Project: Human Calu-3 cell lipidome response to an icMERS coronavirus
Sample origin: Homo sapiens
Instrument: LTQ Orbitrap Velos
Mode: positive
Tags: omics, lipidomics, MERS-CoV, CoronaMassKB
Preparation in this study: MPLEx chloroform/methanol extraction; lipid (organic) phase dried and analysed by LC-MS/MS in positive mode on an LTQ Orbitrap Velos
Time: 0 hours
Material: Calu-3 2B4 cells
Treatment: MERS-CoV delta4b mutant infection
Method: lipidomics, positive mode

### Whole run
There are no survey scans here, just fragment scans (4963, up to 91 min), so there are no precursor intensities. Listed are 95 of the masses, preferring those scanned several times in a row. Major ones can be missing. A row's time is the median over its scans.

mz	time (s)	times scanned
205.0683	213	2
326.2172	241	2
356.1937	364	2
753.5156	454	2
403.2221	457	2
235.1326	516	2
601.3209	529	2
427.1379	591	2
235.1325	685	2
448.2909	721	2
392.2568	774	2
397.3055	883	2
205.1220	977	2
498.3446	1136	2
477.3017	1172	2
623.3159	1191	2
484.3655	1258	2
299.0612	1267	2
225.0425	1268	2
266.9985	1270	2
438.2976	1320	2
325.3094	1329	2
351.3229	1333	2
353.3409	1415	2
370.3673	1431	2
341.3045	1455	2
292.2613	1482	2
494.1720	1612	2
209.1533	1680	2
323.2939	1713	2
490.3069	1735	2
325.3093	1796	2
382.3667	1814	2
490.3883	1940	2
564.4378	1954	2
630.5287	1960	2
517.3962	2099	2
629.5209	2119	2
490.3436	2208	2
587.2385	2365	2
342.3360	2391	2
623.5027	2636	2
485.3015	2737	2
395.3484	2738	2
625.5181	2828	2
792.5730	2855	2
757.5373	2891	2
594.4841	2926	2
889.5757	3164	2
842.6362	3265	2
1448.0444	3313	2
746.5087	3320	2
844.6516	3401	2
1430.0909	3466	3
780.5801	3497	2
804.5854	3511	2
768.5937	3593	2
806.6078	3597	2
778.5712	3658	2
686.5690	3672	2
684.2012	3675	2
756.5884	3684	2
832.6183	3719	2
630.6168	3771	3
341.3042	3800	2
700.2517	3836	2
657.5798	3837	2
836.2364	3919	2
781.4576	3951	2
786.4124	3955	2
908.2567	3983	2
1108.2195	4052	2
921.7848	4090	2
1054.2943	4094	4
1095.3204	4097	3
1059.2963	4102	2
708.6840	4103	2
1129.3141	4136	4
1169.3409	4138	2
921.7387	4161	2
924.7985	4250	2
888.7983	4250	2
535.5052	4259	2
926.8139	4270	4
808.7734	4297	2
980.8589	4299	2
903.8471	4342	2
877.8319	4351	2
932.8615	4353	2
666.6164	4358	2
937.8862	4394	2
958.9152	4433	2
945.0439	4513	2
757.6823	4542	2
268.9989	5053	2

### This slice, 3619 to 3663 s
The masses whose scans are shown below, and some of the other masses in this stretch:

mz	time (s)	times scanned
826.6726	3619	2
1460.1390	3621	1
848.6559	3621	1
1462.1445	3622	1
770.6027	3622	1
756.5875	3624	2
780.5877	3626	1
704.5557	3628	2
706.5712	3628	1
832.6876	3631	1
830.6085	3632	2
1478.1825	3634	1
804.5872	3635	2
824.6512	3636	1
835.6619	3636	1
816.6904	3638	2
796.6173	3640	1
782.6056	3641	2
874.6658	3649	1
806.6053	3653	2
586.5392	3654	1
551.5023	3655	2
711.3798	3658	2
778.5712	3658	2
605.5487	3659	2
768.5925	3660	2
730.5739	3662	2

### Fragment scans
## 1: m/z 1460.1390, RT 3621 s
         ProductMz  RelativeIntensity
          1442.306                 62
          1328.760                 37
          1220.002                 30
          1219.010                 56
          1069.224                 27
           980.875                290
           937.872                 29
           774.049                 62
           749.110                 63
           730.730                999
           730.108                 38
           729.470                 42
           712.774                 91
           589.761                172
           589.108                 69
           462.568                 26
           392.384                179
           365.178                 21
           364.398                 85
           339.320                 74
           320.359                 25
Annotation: Ion formula probably C82H161N2O14P2+. Another ion of the same compound would help confirm this. Some main peaks are unassigned, so the spectrum may be mixed.

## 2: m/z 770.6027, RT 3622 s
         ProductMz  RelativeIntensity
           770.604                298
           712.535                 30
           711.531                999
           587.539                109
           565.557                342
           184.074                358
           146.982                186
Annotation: Ion formula probably C42H86NNaO7P+.
Peaks:
  146.982 C2H5NaO4P+
  565.557 C37H73O3+
  711.531 C39H77NaO7P+ loss of C3H9N
  770.604 precursor

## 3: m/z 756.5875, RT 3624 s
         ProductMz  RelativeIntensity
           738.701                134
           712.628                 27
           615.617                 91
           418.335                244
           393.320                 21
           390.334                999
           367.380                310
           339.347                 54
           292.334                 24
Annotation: Composition C43H83NO7P+; not identified further. This scan alone may not settle the call.

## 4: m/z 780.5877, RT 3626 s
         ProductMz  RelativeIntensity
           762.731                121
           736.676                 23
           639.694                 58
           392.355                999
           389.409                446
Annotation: Tentatively the lipid PE 40:3 (C45H84NO8P, [M+H-H2O]+).

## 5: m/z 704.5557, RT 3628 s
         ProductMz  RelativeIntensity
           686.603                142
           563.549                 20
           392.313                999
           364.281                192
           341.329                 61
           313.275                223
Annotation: Ion formula probably C39H79NO7P+. This scan alone may not settle the call.

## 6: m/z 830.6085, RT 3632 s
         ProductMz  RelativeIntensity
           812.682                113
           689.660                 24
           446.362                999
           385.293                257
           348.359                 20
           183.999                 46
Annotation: Composition C49H85NO7P+; not identified further. Class: Glycerophospholipids. This scan alone may not settle the call.
Peaks:
  446.362 C28H48NO3+

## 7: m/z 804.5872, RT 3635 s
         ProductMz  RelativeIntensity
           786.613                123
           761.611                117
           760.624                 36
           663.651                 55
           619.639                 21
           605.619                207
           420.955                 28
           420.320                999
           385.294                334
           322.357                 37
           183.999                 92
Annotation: Composition C47H83NO7P+; not identified further. This scan alone may not settle the call.

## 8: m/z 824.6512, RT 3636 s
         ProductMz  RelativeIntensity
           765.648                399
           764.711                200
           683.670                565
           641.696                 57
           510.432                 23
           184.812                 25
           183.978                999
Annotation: Composition C48H91NO7P+; not identified further. This scan alone may not settle the call.

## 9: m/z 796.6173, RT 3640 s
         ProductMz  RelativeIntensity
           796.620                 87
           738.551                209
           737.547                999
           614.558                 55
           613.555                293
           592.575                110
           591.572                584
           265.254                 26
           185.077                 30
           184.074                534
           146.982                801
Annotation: Ion formula probably C44H88NNaO7P+.
Peaks:
  146.982 C2H5NaO4P+
  737.547 C41H79NaO7P+ loss of C3H9N
  796.620 precursor

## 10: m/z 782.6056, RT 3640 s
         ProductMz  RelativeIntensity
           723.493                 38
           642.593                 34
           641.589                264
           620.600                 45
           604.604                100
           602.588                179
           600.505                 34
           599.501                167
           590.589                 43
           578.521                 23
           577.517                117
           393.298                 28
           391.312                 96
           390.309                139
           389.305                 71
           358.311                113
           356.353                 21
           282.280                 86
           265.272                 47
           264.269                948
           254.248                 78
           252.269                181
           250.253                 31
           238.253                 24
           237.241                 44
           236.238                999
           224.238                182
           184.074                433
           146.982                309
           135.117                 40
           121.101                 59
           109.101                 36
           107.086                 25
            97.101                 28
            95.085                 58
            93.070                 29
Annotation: Ion formula probably C45H85NO7P+. Class: Glycerophospholipids.
Peaks:
  95.085 C7H11+
  121.101 C9H13+
  135.117 C10H15+
  184.074 C5H15NO4P+
  224.238 C15H30N+
  236.238 C16H30N+
  252.269 C17H34N+
  254.248 C16H32NO+
  264.269 C18H34N+
  282.280 C18H36NO+
  358.311 C24H40NO+
  389.305 C25H41O3+
  577.517 C37H69O4+
  590.589 C39H76NO2+
  602.588 C40H76NO2+
  604.604 C40H78NO2+
  620.600 C40H78NO3+
  641.589 C43H77O3+

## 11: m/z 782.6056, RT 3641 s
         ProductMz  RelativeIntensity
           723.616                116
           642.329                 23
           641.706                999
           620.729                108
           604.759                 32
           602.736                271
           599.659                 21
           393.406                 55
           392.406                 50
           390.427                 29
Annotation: Ion formula probably C45H85NO7P+. This scan alone may not settle the call. Some main peaks are unassigned, so the spectrum may be mixed.

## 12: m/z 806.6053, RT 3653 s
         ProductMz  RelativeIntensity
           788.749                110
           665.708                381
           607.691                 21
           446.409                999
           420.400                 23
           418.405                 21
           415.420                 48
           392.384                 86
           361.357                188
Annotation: Composition C47H85NO7P+; not identified further. This scan alone may not settle the call.

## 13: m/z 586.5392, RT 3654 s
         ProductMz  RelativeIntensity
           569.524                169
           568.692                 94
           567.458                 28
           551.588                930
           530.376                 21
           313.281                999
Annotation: Composition C35H72NO5+; not identified further. This scan alone may not settle the call. Some main peaks are unassigned, so the spectrum may be mixed.

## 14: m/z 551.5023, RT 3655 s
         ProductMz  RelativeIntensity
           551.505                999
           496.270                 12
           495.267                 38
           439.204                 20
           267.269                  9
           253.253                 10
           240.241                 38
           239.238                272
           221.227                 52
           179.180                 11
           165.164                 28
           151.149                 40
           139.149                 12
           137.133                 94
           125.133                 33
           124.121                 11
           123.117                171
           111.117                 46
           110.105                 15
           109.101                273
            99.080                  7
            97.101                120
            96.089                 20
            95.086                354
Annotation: Composition C35H67O4+; not identified further.
Peaks:
  95.086 C7H11+
  97.101 C7H13+
  109.101 C8H13+
  111.117 C8H15+
  123.117 C9H15+
  125.133 C9H17+
  137.133 C10H17+
  151.149 C11H19+
  165.164 C12H21+
  221.227 C16H29+
  239.238 C16H31O+
  551.505 precursor

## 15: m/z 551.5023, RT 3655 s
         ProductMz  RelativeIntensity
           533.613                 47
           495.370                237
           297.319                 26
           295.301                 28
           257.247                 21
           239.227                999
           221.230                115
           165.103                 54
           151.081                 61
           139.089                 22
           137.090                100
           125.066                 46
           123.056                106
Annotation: Composition C35H67O4+; not identified further. This scan alone may not settle the call. Some main peaks are unassigned, so the spectrum may be mixed.

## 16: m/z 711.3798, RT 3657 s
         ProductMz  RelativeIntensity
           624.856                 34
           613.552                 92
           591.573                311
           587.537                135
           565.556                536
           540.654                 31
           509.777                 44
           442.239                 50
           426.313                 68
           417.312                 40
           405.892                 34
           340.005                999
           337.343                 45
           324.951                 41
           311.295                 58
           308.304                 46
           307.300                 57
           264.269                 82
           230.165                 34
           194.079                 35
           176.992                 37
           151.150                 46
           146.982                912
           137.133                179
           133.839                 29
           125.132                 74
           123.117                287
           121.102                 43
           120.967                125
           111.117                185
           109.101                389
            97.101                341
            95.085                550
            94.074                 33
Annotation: By mass alone: 137.133 C10H17+, 125.132 C9H17+, 123.117 C9H15+, 111.117 C8H15+, 109.101 C8H13+, 97.101 C7H13+, 95.085 C7H11+.

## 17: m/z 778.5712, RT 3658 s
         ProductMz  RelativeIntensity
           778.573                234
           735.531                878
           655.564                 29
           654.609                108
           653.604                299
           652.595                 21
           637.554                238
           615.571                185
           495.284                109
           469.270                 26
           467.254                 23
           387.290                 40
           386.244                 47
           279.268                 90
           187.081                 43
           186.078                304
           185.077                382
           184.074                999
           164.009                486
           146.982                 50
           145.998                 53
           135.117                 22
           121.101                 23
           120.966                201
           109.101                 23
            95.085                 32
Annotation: Ion formula probably C43H82NNaO7P+.
Peaks:
  145.998 C2H6NNaO3P+
  146.982 C2H5NaO4P+
  164.009 C2H8NNaO4P+
  279.268 C19H35O+
  386.244 C18H38NNaO4P+
  387.290 C25H39O3+
  495.284 C25H45NaO6P+
  735.531 C41H77NaO7P+ loss of C2H5N
  778.573 precursor

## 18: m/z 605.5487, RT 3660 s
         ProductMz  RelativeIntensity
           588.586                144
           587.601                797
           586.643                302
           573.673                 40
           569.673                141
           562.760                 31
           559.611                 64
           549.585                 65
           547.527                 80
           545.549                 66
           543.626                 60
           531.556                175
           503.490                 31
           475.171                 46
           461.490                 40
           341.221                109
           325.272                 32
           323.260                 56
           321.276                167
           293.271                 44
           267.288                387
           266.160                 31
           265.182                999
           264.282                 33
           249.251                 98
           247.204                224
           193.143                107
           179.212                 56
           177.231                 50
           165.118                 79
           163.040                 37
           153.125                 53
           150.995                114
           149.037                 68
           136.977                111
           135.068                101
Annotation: Composition C39H73O4+; not identified further. This scan alone may not settle the call. Some main peaks are unassigned, so the spectrum may be mixed.

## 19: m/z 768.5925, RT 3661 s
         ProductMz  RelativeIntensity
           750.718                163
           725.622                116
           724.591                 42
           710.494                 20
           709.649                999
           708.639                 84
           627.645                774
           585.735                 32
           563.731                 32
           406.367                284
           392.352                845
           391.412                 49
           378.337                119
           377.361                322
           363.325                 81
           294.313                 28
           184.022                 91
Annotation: Ion formula probably C44H83NO7P+. This scan alone may not settle the call. Some main peaks are unassigned, so the spectrum may be mixed.

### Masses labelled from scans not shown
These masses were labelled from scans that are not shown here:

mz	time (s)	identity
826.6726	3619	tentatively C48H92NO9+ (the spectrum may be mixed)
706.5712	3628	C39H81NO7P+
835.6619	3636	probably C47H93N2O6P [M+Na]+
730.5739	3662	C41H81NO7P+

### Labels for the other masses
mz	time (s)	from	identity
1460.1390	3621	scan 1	tentatively C82H161N2O14P2+ (the spectrum may be mixed)
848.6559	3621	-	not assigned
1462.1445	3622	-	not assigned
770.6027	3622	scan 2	tentatively C42H86NNaO7P+
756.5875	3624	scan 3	probably C43H83NO7P+
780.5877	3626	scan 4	tentatively PE 40:3, C45H84NO8P [M+H-H2O]+
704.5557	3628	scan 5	tentatively C39H79NO7P+
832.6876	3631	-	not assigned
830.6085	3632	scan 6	probably C49H85NO7P+
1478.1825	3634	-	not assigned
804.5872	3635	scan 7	probably C47H83NO7P+
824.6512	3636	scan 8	probably C48H91NO7P+
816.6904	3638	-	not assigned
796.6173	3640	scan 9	tentatively C44H88NNaO7P+
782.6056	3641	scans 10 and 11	tentatively C45H85NO7P+
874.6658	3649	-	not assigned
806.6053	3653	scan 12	probably C47H85NO7P+
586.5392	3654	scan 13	probably C35H72NO5+ (the spectrum may be mixed)
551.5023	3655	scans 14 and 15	C35H67O4+
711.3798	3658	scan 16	not assigned
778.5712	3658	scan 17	tentatively C43H82NNaO7P+
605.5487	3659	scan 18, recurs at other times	probably C39H73O4+ (the spectrum may be mixed) (perhaps background, or a peak's tail)
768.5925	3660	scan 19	tentatively C44H83NO7P+ (the spectrum may be mixed)